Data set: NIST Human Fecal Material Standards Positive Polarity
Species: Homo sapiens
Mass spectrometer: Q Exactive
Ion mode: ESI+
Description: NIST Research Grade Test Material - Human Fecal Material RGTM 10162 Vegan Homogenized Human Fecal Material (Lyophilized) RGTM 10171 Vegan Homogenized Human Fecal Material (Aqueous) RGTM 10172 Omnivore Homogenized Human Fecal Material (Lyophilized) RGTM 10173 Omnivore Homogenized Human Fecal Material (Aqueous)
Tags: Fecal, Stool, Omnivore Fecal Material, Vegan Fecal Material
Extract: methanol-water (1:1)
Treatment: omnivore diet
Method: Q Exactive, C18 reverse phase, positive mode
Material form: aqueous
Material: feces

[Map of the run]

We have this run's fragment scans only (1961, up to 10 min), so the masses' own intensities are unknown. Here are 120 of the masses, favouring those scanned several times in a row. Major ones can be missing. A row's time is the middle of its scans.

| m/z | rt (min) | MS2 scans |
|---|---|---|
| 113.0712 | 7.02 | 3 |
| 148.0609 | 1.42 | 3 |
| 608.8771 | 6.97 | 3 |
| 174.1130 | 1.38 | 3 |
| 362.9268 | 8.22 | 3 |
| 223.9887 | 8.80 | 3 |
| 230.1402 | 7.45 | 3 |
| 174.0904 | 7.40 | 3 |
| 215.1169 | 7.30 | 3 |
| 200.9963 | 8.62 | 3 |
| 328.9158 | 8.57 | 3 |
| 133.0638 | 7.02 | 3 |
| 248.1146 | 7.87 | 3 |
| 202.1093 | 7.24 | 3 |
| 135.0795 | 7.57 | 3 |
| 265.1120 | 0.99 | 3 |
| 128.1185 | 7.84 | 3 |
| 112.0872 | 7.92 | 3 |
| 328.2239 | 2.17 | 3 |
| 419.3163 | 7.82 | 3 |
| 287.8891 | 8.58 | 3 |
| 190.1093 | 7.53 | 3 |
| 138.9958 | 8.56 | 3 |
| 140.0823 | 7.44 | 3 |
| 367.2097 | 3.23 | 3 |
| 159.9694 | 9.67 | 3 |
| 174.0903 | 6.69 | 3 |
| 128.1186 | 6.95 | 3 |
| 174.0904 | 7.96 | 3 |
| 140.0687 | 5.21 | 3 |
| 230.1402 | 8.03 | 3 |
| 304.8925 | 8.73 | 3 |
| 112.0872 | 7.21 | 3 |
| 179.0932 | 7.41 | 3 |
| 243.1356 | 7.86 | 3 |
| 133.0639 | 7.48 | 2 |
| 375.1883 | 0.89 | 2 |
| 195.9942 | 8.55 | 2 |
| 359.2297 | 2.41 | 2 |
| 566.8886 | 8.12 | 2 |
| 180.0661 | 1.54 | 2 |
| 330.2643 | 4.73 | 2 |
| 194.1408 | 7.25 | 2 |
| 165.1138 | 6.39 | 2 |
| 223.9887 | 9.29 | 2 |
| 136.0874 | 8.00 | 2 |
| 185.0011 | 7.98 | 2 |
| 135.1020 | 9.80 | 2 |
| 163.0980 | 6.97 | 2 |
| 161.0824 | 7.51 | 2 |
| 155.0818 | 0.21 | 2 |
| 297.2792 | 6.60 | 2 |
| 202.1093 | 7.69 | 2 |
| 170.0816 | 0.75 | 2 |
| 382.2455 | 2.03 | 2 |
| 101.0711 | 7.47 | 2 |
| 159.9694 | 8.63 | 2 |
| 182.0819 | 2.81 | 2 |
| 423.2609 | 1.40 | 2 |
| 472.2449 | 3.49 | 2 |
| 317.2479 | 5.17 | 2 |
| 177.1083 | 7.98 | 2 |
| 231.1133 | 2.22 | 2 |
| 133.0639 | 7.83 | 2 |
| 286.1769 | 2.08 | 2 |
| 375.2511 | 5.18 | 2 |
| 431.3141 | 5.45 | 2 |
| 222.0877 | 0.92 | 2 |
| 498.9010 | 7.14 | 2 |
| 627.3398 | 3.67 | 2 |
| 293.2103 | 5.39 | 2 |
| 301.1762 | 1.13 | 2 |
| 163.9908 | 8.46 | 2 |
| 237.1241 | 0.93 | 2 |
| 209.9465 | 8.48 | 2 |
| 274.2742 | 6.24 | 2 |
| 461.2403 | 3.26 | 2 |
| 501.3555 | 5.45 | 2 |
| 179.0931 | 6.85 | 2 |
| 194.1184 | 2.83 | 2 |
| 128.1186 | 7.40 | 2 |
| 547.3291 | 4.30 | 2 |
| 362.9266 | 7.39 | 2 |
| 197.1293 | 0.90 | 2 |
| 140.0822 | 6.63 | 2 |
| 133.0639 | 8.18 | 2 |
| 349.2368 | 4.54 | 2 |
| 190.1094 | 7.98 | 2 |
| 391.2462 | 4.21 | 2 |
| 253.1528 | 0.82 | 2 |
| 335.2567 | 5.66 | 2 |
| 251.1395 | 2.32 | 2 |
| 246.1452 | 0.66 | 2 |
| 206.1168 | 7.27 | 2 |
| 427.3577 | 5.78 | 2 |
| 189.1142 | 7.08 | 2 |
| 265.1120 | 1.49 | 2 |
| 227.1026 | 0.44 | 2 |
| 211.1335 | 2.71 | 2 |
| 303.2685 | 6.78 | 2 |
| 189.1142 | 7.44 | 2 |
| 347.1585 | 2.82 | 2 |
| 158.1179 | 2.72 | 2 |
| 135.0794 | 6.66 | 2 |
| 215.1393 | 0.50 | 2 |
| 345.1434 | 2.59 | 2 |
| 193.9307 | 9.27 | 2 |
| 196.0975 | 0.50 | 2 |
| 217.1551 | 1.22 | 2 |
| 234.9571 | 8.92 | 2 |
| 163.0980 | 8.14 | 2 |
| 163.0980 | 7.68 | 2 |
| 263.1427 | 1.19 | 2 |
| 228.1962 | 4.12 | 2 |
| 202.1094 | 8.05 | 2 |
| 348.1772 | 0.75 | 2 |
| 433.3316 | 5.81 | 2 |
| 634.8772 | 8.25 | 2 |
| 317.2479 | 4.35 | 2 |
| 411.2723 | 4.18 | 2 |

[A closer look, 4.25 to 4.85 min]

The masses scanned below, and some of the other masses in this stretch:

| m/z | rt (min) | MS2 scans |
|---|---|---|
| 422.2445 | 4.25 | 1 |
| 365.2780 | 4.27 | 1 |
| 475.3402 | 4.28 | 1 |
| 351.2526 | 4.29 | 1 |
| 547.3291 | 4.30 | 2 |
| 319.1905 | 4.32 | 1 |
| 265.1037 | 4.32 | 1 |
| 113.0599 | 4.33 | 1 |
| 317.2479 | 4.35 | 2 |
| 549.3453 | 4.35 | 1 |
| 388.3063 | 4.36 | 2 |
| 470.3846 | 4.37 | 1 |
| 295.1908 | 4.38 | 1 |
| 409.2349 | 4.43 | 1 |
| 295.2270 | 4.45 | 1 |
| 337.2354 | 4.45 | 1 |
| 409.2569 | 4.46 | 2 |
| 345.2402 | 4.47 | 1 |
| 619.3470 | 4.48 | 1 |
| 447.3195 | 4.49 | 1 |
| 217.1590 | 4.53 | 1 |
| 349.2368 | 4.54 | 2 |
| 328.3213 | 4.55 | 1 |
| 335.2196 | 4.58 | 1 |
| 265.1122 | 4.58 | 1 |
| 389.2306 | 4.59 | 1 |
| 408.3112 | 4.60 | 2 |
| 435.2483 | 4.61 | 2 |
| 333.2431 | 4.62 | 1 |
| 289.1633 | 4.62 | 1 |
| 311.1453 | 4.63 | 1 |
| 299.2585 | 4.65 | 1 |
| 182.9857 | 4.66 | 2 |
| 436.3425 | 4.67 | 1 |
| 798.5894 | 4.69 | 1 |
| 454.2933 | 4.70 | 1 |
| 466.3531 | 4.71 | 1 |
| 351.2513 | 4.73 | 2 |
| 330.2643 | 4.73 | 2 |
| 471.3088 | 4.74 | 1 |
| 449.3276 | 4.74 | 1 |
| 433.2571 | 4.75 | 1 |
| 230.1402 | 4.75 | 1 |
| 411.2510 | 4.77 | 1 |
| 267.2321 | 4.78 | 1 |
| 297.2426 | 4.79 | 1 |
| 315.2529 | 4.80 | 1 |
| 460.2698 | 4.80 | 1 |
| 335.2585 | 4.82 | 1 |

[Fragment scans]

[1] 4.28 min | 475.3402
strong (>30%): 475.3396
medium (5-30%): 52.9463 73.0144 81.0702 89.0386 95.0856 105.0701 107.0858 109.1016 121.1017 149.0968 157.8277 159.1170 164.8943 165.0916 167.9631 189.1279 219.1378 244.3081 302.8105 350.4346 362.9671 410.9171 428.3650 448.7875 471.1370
Tentative composition C27H48NaO5+. A better scan would help confirm this.
Assigned peaks: 81.0702 C6H9+ | 89.0386 C7H5+ | 95.0856 C7H11+ | 105.0701 C8H9+ | 107.0858 C8H11+ | 109.1016 C8H13+ | 121.1017 C9H13+ | 149.0968 C10H13O+ | 159.1170 C12H15+ | 165.0916 C10H13O2+ | 189.1279 C13H17O+ | 219.1378 C14H19O2+ | 475.3396 precursor

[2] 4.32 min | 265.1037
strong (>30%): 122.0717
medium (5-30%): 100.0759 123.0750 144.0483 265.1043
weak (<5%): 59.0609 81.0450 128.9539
Low-mass fragments fit 122.0717 C6H8N3+, 100.0759 C5H10NO+. No formula scored well. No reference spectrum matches.

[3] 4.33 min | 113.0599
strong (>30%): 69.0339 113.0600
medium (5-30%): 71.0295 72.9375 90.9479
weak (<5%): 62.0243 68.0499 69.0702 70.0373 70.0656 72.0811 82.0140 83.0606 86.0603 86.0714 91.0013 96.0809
Tentatively (Hydroxyethyl)methacrylate, C=C(C)C(=O)OCCO (C6H10O3, [M+H-H2O]+).
Assigned peaks: 69.0339 C4H5O+ (C2H4O lost) | 113.0600 precursor
Possible structures for C6H10O3 [M+H-H2O]+ (probability): 68% (Hydroxyethyl)methacrylate, C=C(C)C(=O)OCCO | 32% none of these

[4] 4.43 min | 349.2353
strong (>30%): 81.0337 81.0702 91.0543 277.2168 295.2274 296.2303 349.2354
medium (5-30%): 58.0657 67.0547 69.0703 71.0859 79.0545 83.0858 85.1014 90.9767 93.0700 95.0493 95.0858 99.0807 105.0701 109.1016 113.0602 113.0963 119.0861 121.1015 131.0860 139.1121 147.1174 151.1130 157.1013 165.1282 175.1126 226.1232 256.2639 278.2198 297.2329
Low-mass fragments fit 165.1282 C11H17O+, 147.1174 C11H15+, 139.1121 C9H15O+, 131.0860 C10H11+, 121.1015 C9H13+, 119.0861 C9H11+, 113.0963 C7H13O+, 113.0602 C6H9O2+, 109.1016 C8H13+, 105.0701 C8H9+, 99.0807 C6H11O+, 95.0858 C7H11+, 95.0493 C6H7O+, 93.0700 C7H9+, 91.0543 C7H7+, 85.1014 C6H13+, 83.0858 C6H11+, 81.0702 C6H9+, 81.0337 C5H5O+, 79.0545 C6H7+, 71.0859 C5H11+, 69.0703 C5H9+, 67.0547 C5H7+, 58.0657 C3H8N+. Commonly read as 91.0543 (benzyl or tropylium), though other structures fit. No formula scored well. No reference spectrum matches.

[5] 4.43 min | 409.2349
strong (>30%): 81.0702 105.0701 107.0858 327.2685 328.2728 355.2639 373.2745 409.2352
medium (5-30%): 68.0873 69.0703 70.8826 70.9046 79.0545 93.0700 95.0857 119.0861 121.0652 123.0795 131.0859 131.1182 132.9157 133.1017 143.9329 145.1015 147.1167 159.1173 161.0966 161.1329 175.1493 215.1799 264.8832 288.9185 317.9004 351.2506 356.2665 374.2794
The ion is C24H34NaO4+. This ion alone may not settle the call.

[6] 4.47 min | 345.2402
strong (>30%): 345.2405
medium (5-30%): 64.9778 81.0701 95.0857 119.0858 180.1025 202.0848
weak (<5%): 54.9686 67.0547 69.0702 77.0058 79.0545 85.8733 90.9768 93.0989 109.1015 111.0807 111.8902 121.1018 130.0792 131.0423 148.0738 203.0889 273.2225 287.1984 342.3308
Tentative composition C20H34NaO3+. This spectrum alone may not be enough to confirm it.

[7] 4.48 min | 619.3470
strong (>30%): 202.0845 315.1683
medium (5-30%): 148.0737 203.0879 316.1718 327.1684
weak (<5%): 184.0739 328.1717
[M+Na]+ of C33H48N4O6, probably Stercobilinogen, CCC1C(=O)NC(Cc2[nH]c(Cc3[nH]c(CC4NC(=O)C(C)C4CC)c(C)c3CCC(=O)O)c(CCC(=O)O)c2C)C1C.
Assigned peaks: 148.0737 C7H11NNaO+ | 202.0845 C10H13NNaO2+
Possible structures for C33H48N4O6 [M+Na]+ (probability): 77% Stercobilinogen, CCC1C(=O)NC(Cc2[nH]c(Cc3[nH]c(CC4NC(=O)C(C)C4CC)c(C)c3CCC(=O)O)c(CCC(=O)O)c2C)C1C | 23% none of these

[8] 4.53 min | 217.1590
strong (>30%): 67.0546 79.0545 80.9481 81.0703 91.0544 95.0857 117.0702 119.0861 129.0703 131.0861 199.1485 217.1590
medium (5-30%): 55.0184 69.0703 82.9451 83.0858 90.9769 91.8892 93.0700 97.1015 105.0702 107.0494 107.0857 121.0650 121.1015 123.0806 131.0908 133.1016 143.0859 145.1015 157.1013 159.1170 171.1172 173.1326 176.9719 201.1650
Tentatively 9-phenyl nonanoic acid, O=C(O)CCCCCCCCc1ccccc1 (C15H22O2, [M+H-H2O]+).
Assigned peaks: 55.0184 C3H3O+ | 67.0546 C5H7+ | 69.0703 C5H9+ | 79.0545 C6H7+ | 81.0703 C6H9+ | 83.0858 C6H11+ | 91.0544 C7H7+ | 93.0700 C7H9+ | 95.0857 C7H11+ | 97.1015 C7H13+ | 105.0702 C8H9+ | 107.0494 C7H7O+ | 107.0857 C8H11+ | 117.0702 C9H9+ | 119.0861 C9H11+ (C6H10O lost) | 121.0650 C8H9O+ (C7H12 lost) | 121.1015 C9H13+ (C6H8O lost) | 123.0806 C8H11O+ (C7H10 lost) | 129.0703 C10H9+ (C5H12O lost) | 131.0861 C10H11+ (C5H10O lost) | 133.1016 C10H13+ (C5H8O lost) | 143.0859 C11H11+ (C4H10O lost) | 145.1015 C11H13+ (C4H8O lost) | 157.1013 C12H13+ (C3H8O lost) | 159.1170 C12H15+ (C3H6O lost) | 171.1172 C13H15+ (C2H6O lost) | 173.1326 C13H17+ (C2H4O lost) | 199.1485 C15H19+ (H2O lost) | 217.1590 precursor
Possible structures for C15H22O2 [M+H-H2O]+ (probability): 64% 9-phenyl nonanoic acid, O=C(O)CCCCCCCCc1ccccc1 | 36% none of these

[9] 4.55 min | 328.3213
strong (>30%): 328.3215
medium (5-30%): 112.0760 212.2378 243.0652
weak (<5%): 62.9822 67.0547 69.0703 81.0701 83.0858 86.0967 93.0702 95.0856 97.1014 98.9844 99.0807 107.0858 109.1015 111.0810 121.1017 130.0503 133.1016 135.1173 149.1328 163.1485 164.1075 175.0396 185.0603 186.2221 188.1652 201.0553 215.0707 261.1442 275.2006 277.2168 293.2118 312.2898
Likely formula C20H42NO2 ([M]+, ion C20H42NO2+).
Assigned peaks: 67.0547 C5H7+ | 69.0703 C5H9+ | 81.0701 C6H9+ | 83.0858 C6H11+ | 86.0967 C5H12N+ | 93.0702 C7H9+ | 95.0856 C7H11+ | 97.1014 C7H13+ | 99.0807 C6H11O+ | 107.0858 C8H11+ | 109.1015 C8H13+ | 111.0810 C7H11O+ | 112.0760 C6H10NO+ | 121.1017 C9H13+ | 133.1016 C10H13+ | 135.1173 C10H15+ | 149.1328 C11H17+ | 163.1485 C12H19+ | 186.2221 C12H28N+ | 188.1652 C10H22NO2+ | 212.2378 C14H30N+ | 312.2898 C19H38NO2+ (CH4 lost) | 328.3215 precursor

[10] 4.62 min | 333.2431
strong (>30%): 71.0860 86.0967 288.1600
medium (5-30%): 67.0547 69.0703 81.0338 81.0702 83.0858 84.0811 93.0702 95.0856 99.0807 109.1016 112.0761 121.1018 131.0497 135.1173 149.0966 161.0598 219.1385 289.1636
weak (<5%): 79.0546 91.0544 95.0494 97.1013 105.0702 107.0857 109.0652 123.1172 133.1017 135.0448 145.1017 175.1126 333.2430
Low-mass fragments fit 149.0966 C10H13O+, 135.1173 C10H15+, 121.1018 C9H13+, 112.0761 C6H10NO+, 109.1016 C8H13+, 99.0807 C6H11O+, 95.0856 C7H11+, 93.0702 C7H9+, 86.0967 C5H12N+, 84.0811 C5H10N+, 83.0858 C6H11+, 81.0702 C6H9+, 81.0338 C5H5O+, 71.0860 C5H11+, 69.0703 C5H9+, 67.0547 C5H7+. Commonly read as 86.0967 (leucine or isoleucine immonium), though other structures fit. No formula scored well. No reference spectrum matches.

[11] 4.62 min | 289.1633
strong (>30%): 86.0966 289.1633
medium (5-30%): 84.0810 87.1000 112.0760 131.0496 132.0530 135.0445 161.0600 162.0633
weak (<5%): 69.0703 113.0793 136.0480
Low-mass fragments fit 112.0760 C6H10NO+, 86.0966 C5H12N+, 84.0810 C5H10N+. Commonly read as 86.0966 (leucine or isoleucine immonium), 84.0810 (lysine or pipecolate immonium), though other structures fit. No formula scored well. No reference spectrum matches.

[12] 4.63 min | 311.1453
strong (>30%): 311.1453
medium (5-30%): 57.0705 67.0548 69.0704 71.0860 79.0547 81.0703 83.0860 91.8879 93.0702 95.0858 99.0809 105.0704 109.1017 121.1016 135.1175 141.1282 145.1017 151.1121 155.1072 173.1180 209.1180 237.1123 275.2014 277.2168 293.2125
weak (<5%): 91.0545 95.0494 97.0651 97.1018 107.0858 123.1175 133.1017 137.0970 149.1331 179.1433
Low-mass fragments fit 173.1180 C9H17O3+, 155.1072 C9H15O2+, 151.1121 C10H15O+, 149.1331 C11H17+, 145.1017 C11H13+, 141.1282 C9H17O+, 137.0970 C9H13O+, 135.1175 C10H15+, 133.1017 C10H13+, 123.1175 C9H15+, 121.1016 C9H13+, 109.1017 C8H13+, 107.0858 C8H11+, 105.0704 C8H9+, 99.0809 C6H11O+, 97.1018 C7H13+, 97.0651 C6H9O+, 95.0858 C7H11+, 95.0494 C6H7O+, 93.0702 C7H9+, 91.0545 C7H7+, 83.0860 C6H11+, 81.0703 C6H9+, 79.0547 C6H7+, 71.0860 C5H11+, 69.0704 C5H9+, 67.0548 C5H7+, 57.0705 C4H9+. Commonly read as 91.0545 (benzyl or tropylium), though other structures fit. No formula scored well. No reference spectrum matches.

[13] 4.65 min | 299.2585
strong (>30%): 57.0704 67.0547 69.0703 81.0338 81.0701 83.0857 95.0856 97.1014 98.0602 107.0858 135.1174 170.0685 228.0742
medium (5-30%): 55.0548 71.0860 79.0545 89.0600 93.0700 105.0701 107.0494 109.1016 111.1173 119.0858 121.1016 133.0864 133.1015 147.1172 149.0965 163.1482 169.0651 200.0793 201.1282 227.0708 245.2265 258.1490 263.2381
The ion is C18H35O3+.
Assigned peaks: 55.0548 C4H7+ | 57.0704 C4H9+ | 67.0547 C5H7+ | 69.0703 C5H9+ | 71.0860 C5H11+ | 79.0545 C6H7+ | 81.0338 C5H5O+ | 81.0701 C6H9+ | 83.0857 C6H11+ | 93.0700 C7H9+ | 95.0856 C7H11+ | 97.1014 C7H13+ | 105.0701 C8H9+ | 107.0494 C7H7O+ | 107.0858 C8H11+ | 109.1016 C8H13+ | 111.1173 C8H15+ | 119.0858 C9H11+ | 121.1016 C9H13+ | 133.1015 C10H13+ | 135.1174 C10H15+ | 147.1172 C11H15+ | 149.0965 C10H13O+ | 163.1482 C12H19+ | 245.2265 C18H29+ (3 H2O lost) | 263.2381 C18H31O+ (2 H2O lost)
Possible structures for C18H34O3 [M+H]+ (probability): 10% FA 18:1+1O, CCCCCCCCC1OC1CCCCCCCC(=O)O | 5% 10-Oxooctadecanoic acid, CCCCCCCCC(=O)CCCCCCCCC(=O)O | 85% none of these

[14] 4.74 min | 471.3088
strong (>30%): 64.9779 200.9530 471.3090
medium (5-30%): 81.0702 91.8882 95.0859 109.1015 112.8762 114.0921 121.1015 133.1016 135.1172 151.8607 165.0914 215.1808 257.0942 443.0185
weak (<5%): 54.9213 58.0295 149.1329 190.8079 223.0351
The ion is C27H44NaO5+. This ion alone may not settle the call. Some main peaks are unassigned, so the spectrum may be mixed.

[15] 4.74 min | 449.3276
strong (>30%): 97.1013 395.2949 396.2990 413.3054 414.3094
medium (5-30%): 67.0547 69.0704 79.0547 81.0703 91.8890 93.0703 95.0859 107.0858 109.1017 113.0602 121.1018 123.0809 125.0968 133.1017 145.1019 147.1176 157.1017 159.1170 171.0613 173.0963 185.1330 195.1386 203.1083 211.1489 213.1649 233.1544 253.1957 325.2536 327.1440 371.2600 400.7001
Candidate ion formulas, none certain: C27H45O5+ 0.70. Under C27H45O5+: assigned ions: 413.3054 C27H41O3+, 395.2949 C27H39O2+, 371.2600 C24H35O3+, 233.1544 C15H21O2+, 213.1649 C16H21+, 211.1489 C16H19+, 195.1386 C12H19O2+, 185.1330 C14H17+, 173.0963 C12H13O+, 159.1170 C12H15+, 157.1017 C12H13+, 147.1176 C11H15+, 145.1019 C11H13+, 133.1017 C10H13+, 125.0968 C8H13O+, 123.0809 C8H11O+, 121.1018 C9H13+, 113.0602 C6H9O2+, 109.1017 C8H13+, 107.0858 C8H11+, 97.1013 C7H13+, 95.0859 C7H11+, 93.0703 C7H9+, 81.0703 C6H9+, 79.0547 C6H7+, 69.0704 C5H9+, 67.0547 C5H7+. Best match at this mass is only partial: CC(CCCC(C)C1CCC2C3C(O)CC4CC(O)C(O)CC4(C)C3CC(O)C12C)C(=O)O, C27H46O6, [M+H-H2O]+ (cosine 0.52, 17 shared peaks). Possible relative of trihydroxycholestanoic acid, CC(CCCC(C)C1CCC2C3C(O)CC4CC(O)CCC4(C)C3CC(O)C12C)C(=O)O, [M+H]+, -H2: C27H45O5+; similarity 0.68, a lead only.

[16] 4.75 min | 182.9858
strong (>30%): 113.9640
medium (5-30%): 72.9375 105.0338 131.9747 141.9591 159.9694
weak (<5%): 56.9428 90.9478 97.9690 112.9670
Reads as inorganic or metal-containing ion.

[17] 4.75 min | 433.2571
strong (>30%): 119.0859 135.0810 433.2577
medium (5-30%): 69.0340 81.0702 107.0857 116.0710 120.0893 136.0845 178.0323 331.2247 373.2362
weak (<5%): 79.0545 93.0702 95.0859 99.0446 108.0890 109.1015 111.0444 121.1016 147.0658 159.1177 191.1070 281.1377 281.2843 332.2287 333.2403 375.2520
Likely formula C23H38O6 ([M+Na]+, ion C23H38NaO6+).
Assigned peaks: 69.0340 C4H5O+ | 81.0702 C6H9+ | 93.0702 C7H9+ | 95.0859 C7H11+ | 107.0857 C8H11+ | 111.0444 C6H7O2+ | 119.0859 C9H11+ | 135.0810 C9H11O+ | 331.2247 C19H32NaO3+ | 333.2403 C19H34NaO3+ | 373.2362 C21H34NaO4+ (C2H4O2 lost) | 433.2577 precursor

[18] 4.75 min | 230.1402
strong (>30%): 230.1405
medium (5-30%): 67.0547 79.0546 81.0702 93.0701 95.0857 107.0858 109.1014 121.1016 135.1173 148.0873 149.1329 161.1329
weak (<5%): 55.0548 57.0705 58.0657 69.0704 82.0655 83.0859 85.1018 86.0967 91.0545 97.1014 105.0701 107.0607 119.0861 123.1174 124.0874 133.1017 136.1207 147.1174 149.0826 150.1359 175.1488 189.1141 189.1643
Likely formula C12H15N5 ([M+H]+, ion C12H16N5+).
Assigned peaks: 55.0548 C4H7+ | 58.0657 C3H8N+ | 67.0547 C5H7+ | 69.0704 C5H9+ | 79.0546 C6H7+ | 81.0702 C6H9+ | 82.0655 C5H8N+ | 83.0859 C6H11+ | 86.0967 C5H12N+ | 91.0545 C7H7+ | 93.0701 C7H9+ | 95.0857 C7H11+ | 97.1014 C7H13+ | 105.0701 C8H9+ | 107.0607 C6H7N2+ | 107.0858 C8H11+ | 109.1014 C8H13+ | 119.0861 C9H11+ | 121.1016 C9H13+ | 124.0874 C6H10N3+ | 148.0873 C8H10N3+ (C4H6N2 lost) | 149.0826 C7H9N4+ (C5H7N lost) | 189.1141 C10H13N4+ (C2H3N lost) | 230.1405 precursor
Possible structures for C12H15N5 [M+H]+ (probability): 6% Cc1cc(C)nc(Nc2nc(C)cc(C)n2)n1 | 5% Cc1cc(Nc2cc(C)nc(C)n2)nc(C)n1 | 89% none of these

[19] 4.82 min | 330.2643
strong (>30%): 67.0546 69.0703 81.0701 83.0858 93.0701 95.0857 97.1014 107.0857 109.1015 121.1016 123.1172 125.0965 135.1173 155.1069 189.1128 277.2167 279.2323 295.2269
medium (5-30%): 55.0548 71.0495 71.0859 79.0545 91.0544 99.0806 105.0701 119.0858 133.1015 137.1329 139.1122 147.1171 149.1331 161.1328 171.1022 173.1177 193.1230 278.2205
The ion is C18H36NO4+.
Assigned peaks: 55.0548 C4H7+ | 67.0546 C5H7+ | 69.0703 C5H9+ | 71.0495 C4H7O+ | 71.0859 C5H11+ | 79.0545 C6H7+ | 81.0701 C6H9+ | 83.0858 C6H11+ | 91.0544 C7H7+ | 93.0701 C7H9+ | 95.0857 C7H11+ | 97.1014 C7H13+ | 99.0806 C6H11O+ | 105.0701 C8H9+ | 107.0857 C8H11+ | 109.1015 C8H13+ | 119.0858 C9H11+ | 121.1016 C9H13+ | 123.1172 C9H15+ | 125.0965 C8H13O+ | 133.1015 C10H13+ | 135.1173 C10H15+ | 137.1329 C10H17+ | 139.1122 C9H15O+ | 147.1171 C11H15+ | 149.1331 C11H17+ | 155.1069 C9H15O2+ | 161.1328 C12H17+ | 171.1022 C9H15O3+ | 173.1177 C9H17O3+ | 189.1128 C9H17O4+ | 277.2167 C18H29O2+ (2 H2O + NH3 lost) | 295.2269 C18H31O3+ (H2O + NH3 lost)

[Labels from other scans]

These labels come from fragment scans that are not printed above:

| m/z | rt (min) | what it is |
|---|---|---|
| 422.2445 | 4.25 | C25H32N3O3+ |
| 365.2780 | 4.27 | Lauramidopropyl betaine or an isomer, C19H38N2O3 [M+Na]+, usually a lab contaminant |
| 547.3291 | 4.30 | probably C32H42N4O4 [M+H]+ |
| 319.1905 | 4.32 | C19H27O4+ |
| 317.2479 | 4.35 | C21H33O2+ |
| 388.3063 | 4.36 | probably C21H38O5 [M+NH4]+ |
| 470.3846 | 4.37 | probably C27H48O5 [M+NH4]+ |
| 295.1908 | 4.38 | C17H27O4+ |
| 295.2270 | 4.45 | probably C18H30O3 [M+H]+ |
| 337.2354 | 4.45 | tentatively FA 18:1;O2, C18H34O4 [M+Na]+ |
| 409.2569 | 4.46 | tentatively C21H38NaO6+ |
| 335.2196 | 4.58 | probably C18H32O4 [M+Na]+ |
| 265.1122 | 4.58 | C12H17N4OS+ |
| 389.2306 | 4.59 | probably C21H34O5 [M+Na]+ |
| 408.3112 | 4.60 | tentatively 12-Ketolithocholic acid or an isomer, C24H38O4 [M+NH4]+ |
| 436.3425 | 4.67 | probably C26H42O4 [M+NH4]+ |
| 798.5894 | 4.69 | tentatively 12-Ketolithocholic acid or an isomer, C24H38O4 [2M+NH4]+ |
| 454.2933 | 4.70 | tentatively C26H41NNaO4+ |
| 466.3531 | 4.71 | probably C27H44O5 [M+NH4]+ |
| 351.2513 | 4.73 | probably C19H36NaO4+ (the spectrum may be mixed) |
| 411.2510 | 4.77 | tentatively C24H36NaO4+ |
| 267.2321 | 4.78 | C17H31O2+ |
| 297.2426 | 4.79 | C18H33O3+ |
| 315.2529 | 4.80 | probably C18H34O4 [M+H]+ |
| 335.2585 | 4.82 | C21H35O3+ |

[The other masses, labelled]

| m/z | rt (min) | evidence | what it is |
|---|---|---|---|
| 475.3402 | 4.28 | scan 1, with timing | probably [M+Na]+ of the molecule that gives 470.3846 (C27H48O5) |
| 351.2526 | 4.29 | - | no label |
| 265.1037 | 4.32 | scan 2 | no label |
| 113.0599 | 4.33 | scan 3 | tentatively (Hydroxyethyl)methacrylate, C6H10O3 [M+H-H2O]+, usually a lab contaminant |
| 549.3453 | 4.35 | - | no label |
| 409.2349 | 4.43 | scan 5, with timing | probably C24H34NaO4+, though it may just be [M+K]+ of the molecule that gives 388.3063 (C21H38O5) |
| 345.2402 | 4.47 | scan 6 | tentatively C20H34NaO3+ |
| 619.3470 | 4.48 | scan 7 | likely Stercobilinogen, C33H48N4O6 [M+Na]+ |
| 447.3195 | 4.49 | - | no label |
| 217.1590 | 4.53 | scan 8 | tentatively 9-phenyl nonanoic acid, C15H22O2 [M+H-H2O]+, often an added standard |
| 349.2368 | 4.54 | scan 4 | no label |
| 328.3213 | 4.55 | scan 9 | probably C20H42NO2 [M]+ |
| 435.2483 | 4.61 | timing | probably [M+2Na-H]+ of the molecule that gives 408.3112 (tentatively 12-Ketolithocholic acid or an isomer) |
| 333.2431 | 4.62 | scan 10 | no label |
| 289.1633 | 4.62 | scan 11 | no label |
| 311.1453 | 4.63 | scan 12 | no label |
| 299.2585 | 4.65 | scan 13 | C18H35O3+ |
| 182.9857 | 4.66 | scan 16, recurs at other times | probably an inorganic or metal-containing ion (perhaps background, or a peak's tail) |
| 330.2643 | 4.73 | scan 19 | C18H36NO4+ |
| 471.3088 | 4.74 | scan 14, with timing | probably [M+Na]+ of the molecule that gives 466.3531 (C27H44O5) |
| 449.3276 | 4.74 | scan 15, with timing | probably [M+H]+ of the molecule that gives 466.3531 (C27H44O5) |
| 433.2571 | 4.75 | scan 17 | probably C23H38O6 [M+Na]+ |
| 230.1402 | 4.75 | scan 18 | probably C12H15N5 [M+H]+ |
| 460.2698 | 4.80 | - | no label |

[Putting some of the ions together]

- At 4.37 min, 2 masses probably come from one molecule, C27H48O5: 470.3846 [M+NH4]+ and 475.3402 [M+Na]+.
- At 4.60 min, 2 masses probably come from one molecule, tentatively 12-Ketolithocholic acid or an isomer (C24H38O4): 408.3112 [M+NH4]+ and 435.2483 [M+2Na-H]+.
- At 4.71 min, 3 masses probably come from one molecule, C27H44O5: 466.3531 [M+NH4]+, 449.3276 [M+H]+ and 471.3088 [M+Na]+.